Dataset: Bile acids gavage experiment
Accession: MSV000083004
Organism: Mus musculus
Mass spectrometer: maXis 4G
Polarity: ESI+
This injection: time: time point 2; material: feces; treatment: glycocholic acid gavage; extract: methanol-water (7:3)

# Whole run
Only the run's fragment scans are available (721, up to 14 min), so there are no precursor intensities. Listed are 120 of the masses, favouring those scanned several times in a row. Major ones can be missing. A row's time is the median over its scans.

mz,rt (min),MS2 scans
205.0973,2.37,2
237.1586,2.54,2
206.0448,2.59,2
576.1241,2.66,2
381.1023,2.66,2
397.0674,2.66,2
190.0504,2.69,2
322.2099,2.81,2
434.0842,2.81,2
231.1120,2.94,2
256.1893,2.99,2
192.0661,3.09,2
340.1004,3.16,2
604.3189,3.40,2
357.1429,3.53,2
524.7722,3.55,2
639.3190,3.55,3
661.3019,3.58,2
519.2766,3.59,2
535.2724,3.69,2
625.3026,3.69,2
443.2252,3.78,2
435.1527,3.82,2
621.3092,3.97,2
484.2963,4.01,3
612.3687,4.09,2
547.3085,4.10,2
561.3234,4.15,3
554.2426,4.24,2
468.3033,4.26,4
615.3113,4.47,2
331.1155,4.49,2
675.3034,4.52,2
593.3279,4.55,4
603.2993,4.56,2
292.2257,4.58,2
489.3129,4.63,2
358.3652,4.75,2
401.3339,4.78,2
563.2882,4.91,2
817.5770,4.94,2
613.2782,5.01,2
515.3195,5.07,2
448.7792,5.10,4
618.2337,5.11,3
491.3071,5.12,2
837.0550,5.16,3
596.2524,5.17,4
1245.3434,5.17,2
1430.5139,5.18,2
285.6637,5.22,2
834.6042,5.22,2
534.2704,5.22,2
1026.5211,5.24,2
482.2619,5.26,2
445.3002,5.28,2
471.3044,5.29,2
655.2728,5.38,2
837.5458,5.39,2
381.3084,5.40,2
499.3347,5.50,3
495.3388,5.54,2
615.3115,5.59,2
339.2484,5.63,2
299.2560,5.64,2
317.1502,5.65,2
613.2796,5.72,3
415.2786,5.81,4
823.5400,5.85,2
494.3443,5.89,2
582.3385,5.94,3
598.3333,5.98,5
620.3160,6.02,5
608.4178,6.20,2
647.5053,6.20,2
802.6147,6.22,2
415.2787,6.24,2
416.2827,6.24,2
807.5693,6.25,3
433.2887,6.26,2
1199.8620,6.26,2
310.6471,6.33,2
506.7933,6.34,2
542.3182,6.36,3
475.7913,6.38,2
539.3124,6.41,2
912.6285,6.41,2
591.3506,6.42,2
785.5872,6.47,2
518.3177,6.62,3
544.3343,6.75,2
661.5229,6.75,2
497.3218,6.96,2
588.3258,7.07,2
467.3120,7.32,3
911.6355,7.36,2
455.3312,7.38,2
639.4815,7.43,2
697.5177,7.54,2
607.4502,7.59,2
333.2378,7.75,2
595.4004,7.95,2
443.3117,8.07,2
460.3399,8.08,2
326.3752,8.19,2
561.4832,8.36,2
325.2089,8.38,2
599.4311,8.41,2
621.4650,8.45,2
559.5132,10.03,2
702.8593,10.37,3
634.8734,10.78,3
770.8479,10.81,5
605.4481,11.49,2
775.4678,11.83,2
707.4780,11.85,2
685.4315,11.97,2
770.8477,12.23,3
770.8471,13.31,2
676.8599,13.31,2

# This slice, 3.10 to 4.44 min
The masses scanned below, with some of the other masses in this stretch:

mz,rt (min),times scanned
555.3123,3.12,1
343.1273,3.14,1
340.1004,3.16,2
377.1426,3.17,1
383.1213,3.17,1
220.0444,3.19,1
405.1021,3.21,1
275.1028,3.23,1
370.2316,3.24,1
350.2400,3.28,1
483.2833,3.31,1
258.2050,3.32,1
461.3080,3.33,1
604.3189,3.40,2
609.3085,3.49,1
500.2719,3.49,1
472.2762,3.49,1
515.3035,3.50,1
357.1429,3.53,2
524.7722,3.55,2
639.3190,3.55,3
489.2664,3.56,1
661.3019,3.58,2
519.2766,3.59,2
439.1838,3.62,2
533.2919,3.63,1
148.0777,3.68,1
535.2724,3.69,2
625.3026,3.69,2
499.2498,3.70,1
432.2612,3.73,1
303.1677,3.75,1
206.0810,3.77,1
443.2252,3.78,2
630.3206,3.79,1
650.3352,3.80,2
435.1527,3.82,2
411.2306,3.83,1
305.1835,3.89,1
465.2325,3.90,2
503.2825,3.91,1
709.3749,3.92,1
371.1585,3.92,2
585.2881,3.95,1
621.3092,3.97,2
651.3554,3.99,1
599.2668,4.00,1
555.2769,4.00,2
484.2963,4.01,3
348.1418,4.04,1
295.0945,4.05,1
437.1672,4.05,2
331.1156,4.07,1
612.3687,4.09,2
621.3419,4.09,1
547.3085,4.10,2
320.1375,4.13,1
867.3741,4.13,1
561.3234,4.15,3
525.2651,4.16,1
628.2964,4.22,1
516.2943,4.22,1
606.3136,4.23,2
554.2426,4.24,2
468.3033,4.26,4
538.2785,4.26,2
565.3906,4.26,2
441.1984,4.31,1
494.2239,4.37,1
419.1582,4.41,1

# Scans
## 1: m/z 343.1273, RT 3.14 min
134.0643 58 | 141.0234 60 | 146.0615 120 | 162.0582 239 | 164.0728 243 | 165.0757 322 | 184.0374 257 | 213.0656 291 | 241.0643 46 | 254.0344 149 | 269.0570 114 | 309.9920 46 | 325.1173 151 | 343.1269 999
Ion formula probably C18H19N2O5+.
Fragment ions:
- 343.1269 C18H19N2O5+ (precursor)
- 325.1173 C18H17N2O4+
- 269.0570 C14H9N2O4+
- 213.0656 C12H9N2O2+
- 184.0374 C8H8O5+•
- 165.0757 C6H13O5+
- 146.0615 C9H8NO+
Chance of each structure for C18H18N2O5 [M+H]+:
- COc1ccc(NC(=O)C2CC(c3ccccc3O)=NO2)cc1OC (0.32)
- COc1ccc(NC(=O)C2CC(c3cccc(O)c3)=NO2)cc1OC (in silico) (0.04)
- not listed (0.64)

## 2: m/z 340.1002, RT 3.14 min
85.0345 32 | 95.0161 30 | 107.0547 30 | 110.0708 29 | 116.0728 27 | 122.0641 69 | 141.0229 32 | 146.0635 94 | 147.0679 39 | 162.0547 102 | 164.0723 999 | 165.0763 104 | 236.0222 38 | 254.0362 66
Ion formula probably C15H18NO8+. A better scan would help confirm this. Some main peaks are unassigned, so the spectrum may be mixed.

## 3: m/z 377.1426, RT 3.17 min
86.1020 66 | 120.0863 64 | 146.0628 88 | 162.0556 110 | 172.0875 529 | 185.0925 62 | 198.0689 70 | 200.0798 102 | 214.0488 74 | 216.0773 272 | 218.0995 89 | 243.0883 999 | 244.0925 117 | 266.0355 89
Likely Riboflavin, Cc1cc2nc3c(=O)[nH]c(=O)nc-3n(CC(O)C(O)C(O)CO)c2cc1C (C17H20N4O6, [M+H]+). Likely class: Pteridines and derivatives.
Fragment ions:
- 216.0773 C11H10N3O2+
- 200.0798 C8H12N2O4+•
- 185.0925 C8H13N2O3+
- 172.0875 C10H10N3+
- 162.0556 C9H8NO2+
Chance of each structure for C17H20N4O6 [M+H]+:
- Riboflavin, Cc1cc2nc3c(=O)[nH]c(=O)nc-3n(CC(O)C(O)C(O)CO)c2cc1C (0.87)
- not listed (0.13)

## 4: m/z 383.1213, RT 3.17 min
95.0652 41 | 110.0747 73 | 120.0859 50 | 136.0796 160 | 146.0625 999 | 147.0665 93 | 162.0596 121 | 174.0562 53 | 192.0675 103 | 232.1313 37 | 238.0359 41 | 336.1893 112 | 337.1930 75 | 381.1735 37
Ion formula probably C20H19N2O6+. This ion alone may not settle the call. Some main peaks are unassigned, so the spectrum may be mixed.

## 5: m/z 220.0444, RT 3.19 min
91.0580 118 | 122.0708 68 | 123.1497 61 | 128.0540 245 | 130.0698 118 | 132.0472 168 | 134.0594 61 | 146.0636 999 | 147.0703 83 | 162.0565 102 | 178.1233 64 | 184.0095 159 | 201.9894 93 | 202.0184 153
Formula candidates: C8H14NO2S2+, score 0.40.

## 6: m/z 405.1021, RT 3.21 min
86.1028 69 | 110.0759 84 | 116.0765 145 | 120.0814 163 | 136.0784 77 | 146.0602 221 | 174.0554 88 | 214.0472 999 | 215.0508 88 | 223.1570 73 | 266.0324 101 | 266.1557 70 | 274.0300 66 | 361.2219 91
Formula candidates: C18H21N4O3S2+, score 0.10. Low-mass fragments fit 120.0814 C8H10N+. Commonly read as 120.0814 (phenylalanine immonium), though other structures fit.

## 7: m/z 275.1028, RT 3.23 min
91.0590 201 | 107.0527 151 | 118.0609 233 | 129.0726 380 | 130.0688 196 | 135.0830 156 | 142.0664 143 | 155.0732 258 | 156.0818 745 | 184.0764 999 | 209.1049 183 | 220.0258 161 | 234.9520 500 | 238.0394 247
Low-mass fragments fit 156.0818 C11H10N+, 142.0664 C10H8N+.

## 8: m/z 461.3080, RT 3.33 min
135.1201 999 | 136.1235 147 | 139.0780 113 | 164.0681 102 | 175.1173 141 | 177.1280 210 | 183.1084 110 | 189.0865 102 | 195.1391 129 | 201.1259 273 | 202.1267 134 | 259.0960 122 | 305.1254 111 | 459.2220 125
Ion formula probably C24H45O8+. This ion alone may not settle the call. Some main peaks are unassigned, so the spectrum may be mixed.

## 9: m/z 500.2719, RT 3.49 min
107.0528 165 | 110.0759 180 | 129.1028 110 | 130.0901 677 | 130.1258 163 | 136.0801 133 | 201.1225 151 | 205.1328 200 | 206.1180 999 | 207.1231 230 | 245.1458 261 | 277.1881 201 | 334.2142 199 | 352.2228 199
The ion is C27H38N3O6+.
Fragment ions:
- 352.2228 C18H30N3O4+
- 334.2142 C18H28N3O3+
- 206.1180 C12H16NO2+
- 205.1328 C12H17N2O+
- 201.1225 C9H17N2O3+
- 129.1028 C6H13N2O+
Chance of each structure for C27H37N3O6 [M+H]+:
- O=C(CO)NCCCCN(CCCNC(=O)CCc1ccc(O)cc1)C(=O)CCc1ccc(O)cc1 (in silico) (0.13)
- not listed (0.87)

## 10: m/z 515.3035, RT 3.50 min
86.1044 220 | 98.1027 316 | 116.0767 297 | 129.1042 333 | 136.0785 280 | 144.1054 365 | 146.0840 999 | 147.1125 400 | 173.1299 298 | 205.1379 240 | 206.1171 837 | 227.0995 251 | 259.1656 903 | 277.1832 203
Low-mass fragments fit 147.1125 C6H15N2O2+.

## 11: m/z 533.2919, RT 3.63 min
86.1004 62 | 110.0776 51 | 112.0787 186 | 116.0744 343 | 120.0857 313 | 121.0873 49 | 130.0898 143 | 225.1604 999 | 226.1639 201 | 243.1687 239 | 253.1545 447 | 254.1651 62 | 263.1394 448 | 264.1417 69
Likely formula C27H40N4O7 ([M+H]+, ion C27H41N4O7+).
Fragment ions:
- 263.1394 C14H19N2O3+
- 254.1651 C16H20N3+
- 253.1545 C13H21N2O3+
- 225.1604 C12H21N2O2+

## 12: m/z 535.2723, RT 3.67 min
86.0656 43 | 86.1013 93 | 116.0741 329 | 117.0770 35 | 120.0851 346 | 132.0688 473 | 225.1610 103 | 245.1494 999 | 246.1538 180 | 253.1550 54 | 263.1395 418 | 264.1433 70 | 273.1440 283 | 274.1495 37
The ion is C26H39N4O8+. Likely class: Polypeptides.
Fragment ions:
- 273.1440 C12H21N2O5+
- 263.1395 C14H19N2O3+
- 253.1550 C13H21N2O3+
- 245.1494 C11H21N2O4+
- 225.1610 C12H21N2O2+
- 132.0688 C8H8N2+•

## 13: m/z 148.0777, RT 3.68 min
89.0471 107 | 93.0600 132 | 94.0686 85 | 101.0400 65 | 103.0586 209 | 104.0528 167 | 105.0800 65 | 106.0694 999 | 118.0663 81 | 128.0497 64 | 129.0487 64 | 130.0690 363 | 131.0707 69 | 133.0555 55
Ion formula probably C6H14NOS+. This spectrum alone may not be enough to confirm it.
Fragment ions:
- 130.0690 C6H12NS+
- 106.0694 C4H12NS+
- 104.0528 C4H10NS+
- 103.0586 C5H11S+

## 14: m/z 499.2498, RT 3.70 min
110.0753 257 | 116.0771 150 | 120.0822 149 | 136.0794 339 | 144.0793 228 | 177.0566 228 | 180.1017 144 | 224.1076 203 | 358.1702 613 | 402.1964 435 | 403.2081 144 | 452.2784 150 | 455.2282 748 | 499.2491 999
Likely formula C24H36N4O6 ([M+Na]+, ion C24H36N4NaO6+). This ion alone may not settle the call.
Fragment ions:
- 499.2491 C24H36N4NaO6+ (precursor)
- 358.1702 C23H22N2O2+•
- 224.1076 C15H14NO+
- 180.1017 C10H14NO2+
- 177.0566 C13H7N+•
- 144.0793 C8H11NNa+
- 120.0822 C8H10N+

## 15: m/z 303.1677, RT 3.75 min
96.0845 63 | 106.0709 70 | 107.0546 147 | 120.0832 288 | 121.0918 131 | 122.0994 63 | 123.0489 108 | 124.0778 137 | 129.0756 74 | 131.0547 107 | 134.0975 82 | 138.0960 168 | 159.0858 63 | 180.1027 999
Ion formula probably C17H23N2O3+. A better scan would help confirm this. Some main peaks are unassigned, so the spectrum may be mixed.

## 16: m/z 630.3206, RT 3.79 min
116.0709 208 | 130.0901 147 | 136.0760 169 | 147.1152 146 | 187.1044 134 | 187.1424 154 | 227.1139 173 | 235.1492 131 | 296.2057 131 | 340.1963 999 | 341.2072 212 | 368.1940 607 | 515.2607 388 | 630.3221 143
Ion formula probably C33H45N5NaO6+. A better scan would help confirm this.
Fragment ions:
- 630.3221 C33H45N5NaO6+ (precursor)
- 515.2607 C28H36N4NaO4+
- 235.1492 C18H19+
- 227.1139 C9H15N4O3+
- 136.0760 C8H10NO+
- 116.0709 C5H10NO2+

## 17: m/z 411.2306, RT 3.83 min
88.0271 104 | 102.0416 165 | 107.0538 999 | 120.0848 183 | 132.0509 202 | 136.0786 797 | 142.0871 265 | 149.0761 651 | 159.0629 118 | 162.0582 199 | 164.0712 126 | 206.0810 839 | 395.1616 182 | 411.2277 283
Low-mass fragments fit 142.0871 C7H12NO2+.

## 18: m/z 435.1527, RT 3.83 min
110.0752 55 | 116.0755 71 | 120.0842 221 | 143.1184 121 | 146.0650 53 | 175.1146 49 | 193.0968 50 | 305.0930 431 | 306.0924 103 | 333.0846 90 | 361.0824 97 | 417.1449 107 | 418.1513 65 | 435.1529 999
Formula only (level 4): C18H20F2N8OS, [M+H]+.
Fragment ions:
- 435.1529 C18H21F2N8OS+ (precursor)
- 418.1513 C18H20F2N8S+•
- 417.1449 C18H19F2N8S+
- 361.0824 C14H11F2N8S+
- 333.0846 C15H13F2N5S+•
- 143.1184 C7H15N2O+
- 120.0842 C5H14NS+

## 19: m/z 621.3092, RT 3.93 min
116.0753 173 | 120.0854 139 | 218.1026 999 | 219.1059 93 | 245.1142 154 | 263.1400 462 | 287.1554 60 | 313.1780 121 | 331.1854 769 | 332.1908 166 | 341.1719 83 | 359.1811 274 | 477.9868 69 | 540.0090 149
Likely formula C30H44N4O10 ([M+H]+, ion C30H45N4O10+).
Fragment ions:
- 359.1811 C16H27N2O7+
- 341.1719 C16H25N2O6+
- 263.1400 C14H19N2O3+
- 245.1142 C10H17N2O5+
- 218.1026 C9H16NO5+

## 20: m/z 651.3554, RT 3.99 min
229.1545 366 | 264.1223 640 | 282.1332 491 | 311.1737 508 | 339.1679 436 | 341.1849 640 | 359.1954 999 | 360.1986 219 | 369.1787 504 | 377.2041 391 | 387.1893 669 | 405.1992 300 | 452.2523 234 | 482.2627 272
Likely formula C32H50N4O10 ([M+H]+, ion C32H51N4O10+). Likely class: Carboxylic acids and derivatives.
Fragment ions:
- 405.1992 C16H29N4O8+
- 377.2041 C15H29N4O7+
- 282.1332 C14H20NO5+
- 229.1545 C11H21N2O3+
Chance of each structure for C32H50N4O10 [M+H]+:
- CC(C)CC(NC(=O)C(Cc1ccccc1)NCC(=O)C(O)C(O)C(O)CO)C(=O)NC(CC(C)C)C(=O)N1CCCC1C(=O)O (in silico) (0.18)
- not listed (0.82)

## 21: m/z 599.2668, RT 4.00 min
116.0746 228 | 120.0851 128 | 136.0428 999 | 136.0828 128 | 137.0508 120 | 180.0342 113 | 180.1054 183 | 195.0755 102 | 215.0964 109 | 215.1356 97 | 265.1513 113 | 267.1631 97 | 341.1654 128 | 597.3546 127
Ion formula probably C28H40N4NaO9+. This ion alone may not settle the call. Some main peaks are unassigned, so the spectrum may be mixed.

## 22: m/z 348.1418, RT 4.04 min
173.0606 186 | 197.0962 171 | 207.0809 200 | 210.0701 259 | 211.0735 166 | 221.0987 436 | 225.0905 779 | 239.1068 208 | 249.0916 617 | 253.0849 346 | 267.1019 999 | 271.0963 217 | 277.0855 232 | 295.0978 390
Likely formula C18H18O6 ([M+NH4]+, ion C18H22NO6+).
Fragment ions:
- 295.0978 C18H15O4+
- 277.0855 C18H13O3+
- 271.0963 C16H15O4+
- 267.1019 C17H15O3+
- 253.0849 C16H13O3+
- 249.0916 C17H13O2+
- 239.1068 C16H15O2+
- 225.0905 C15H13O2+
- 207.0809 C15H11O+
- 197.0962 C14H13O+
- 173.0606 C11H9O2+

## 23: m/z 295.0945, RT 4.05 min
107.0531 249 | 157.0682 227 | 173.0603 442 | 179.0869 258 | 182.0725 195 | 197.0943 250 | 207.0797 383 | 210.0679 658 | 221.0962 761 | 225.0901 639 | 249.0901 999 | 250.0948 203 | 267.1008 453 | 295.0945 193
Comes out with scan 22, and the two masses fit one molecule, C18H18O6, as [M+NH4]+ there and [M+H-2H2O]+ here. That would make the ion C18H15O4+.
Fragment ions:
- 295.0945 C18H15O4+ (precursor)
- 267.1008 C17H15O3+
- 249.0901 C17H13O2+
- 225.0901 C15H13O2+
- 221.0962 C16H13O+
- 210.0679 C14H10O2+•
- 207.0797 C15H11O+
- 182.0725 C13H10O+•
- 179.0869 C14H11+
- 173.0603 C11H9O2+

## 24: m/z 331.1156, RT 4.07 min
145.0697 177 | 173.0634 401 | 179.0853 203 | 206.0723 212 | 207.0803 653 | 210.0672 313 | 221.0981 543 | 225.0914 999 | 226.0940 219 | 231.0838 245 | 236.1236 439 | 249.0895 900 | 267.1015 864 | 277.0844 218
Elutes with scan 22, and together they fit one molecule, C18H18O6, as [M+NH4]+ there and [M+H]+ here. That would make the ion C18H19O6+.
Fragment ions:
- 277.0844 C18H13O3+
- 267.1015 C17H15O3+
- 249.0895 C17H13O2+
- 225.0914 C15H13O2+
- 221.0981 C16H13O+
- 210.0672 C14H10O2+•
- 207.0803 C15H11O+
- 206.0723 C15H10O+•
- 179.0853 C14H11+

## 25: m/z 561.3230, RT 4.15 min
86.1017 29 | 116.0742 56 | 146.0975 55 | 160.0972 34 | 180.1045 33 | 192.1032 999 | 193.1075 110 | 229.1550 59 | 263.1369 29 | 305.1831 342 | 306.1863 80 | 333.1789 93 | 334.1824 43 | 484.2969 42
Likely formula C29H44N4O7 ([M+H]+, ion C29H45N4O7+).
Fragment ions:
- 305.1831 C12H25N4O5+
- 229.1550 C11H21N2O3+
- 192.1032 C11H14NO2+
- 146.0975 C10H12N+

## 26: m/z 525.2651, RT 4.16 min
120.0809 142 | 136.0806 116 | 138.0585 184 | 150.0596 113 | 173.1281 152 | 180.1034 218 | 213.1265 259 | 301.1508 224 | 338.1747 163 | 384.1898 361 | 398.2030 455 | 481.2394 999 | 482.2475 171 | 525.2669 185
Likely formula C26H38N4O6 ([M+Na]+, ion C26H38N4NaO6+). This ion alone may not settle the call.
Fragment ions:
- 525.2669 C26H38N4NaO6+ (precursor)
- 482.2475 C24H35N4NaO5+•
- 481.2394 C24H34N4NaO5+
- 398.2030 C20H29N3NaO4+
- 180.1034 C10H14NO2+
- 173.1281 C8H17N2O2+
- 120.0809 C8H10N+

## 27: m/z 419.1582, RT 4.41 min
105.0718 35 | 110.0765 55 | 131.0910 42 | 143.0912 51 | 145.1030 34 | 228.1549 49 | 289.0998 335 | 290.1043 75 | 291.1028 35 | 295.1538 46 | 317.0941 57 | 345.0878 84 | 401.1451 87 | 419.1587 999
Unassigned.

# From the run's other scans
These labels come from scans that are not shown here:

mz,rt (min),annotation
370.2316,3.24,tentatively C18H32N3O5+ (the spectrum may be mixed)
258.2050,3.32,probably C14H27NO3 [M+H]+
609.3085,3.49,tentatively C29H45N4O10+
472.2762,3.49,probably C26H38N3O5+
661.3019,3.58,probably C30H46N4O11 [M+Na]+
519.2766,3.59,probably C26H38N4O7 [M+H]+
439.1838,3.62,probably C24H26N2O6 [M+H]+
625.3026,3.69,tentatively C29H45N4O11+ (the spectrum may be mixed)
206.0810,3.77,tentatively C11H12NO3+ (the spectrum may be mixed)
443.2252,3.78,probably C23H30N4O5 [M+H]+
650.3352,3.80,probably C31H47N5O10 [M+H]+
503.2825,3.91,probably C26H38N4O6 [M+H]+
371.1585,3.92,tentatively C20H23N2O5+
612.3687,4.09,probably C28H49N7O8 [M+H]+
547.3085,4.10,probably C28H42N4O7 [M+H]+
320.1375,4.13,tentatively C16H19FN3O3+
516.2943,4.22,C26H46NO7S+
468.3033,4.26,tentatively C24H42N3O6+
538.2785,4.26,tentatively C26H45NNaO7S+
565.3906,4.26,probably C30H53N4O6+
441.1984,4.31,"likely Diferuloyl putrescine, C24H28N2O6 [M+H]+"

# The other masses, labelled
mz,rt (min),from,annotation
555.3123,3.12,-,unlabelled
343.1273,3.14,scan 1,tentatively C18H19N2O5+
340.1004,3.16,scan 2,tentatively C15H18NO8+ (the spectrum may be mixed)
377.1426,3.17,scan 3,"likely Riboflavin, C17H20N4O6 [M+H]+"
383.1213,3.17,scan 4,tentatively C20H19N2O6+ (the spectrum may be mixed)
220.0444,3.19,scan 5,unlabelled
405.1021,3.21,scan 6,unlabelled
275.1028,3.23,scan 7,unlabelled
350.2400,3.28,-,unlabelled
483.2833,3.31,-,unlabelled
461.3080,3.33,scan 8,tentatively C24H45O8+ (the spectrum may be mixed)
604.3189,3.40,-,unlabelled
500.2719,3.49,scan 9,C27H38N3O6+
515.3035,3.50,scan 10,unlabelled
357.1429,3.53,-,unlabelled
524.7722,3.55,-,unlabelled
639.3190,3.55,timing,probably [M+H]+ of the molecule that gives 661.3019 (C30H46N4O11)
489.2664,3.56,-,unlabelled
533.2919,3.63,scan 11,probably C27H40N4O7 [M+H]+
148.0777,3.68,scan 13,tentatively C6H14NOS+
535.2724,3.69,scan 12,C26H39N4O8+
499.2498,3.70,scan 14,probably C24H36N4O6 [M+Na]+
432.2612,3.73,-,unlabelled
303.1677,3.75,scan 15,tentatively C17H23N2O3+ (the spectrum may be mixed)
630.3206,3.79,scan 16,tentatively C33H45N5NaO6+
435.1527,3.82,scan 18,probably C18H20F2N8OS [M+H]+
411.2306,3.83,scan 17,unlabelled
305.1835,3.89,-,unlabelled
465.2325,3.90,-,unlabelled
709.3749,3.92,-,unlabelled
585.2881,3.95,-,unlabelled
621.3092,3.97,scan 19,probably C30H44N4O10 [M+H]+
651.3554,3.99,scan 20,probably C32H50N4O10 [M+H]+
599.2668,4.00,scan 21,tentatively C28H40N4NaO9+ (the spectrum may be mixed)
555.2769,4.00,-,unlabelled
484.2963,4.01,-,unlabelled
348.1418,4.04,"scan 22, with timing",probably [M+NH4]+ of the molecule that gives 331.1156 (C18H18O6)
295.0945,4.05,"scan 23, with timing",probably [M+H-2H2O]+ of the molecule that gives 331.1156 (C18H18O6)
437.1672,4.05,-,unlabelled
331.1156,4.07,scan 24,probably C18H18O6 [M+H]+
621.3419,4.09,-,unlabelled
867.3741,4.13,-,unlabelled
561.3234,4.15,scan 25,probably C29H44N4O7 [M+H]+
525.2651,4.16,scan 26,probably C26H38N4O6 [M+Na]+
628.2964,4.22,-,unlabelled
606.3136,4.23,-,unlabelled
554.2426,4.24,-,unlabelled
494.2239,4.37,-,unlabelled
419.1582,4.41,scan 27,unlabelled

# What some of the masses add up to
- At 3.58 min, 2 masses probably come from one molecule, C30H46N4O11: 661.3019 [M+Na]+ and 639.3190 [M+H]+.
- At 4.07 min, 3 masses probably come from one molecule, C18H18O6: 331.1156 [M+H]+, 348.1418 [M+NH4]+ and 295.0945 [M+H-2H2O]+.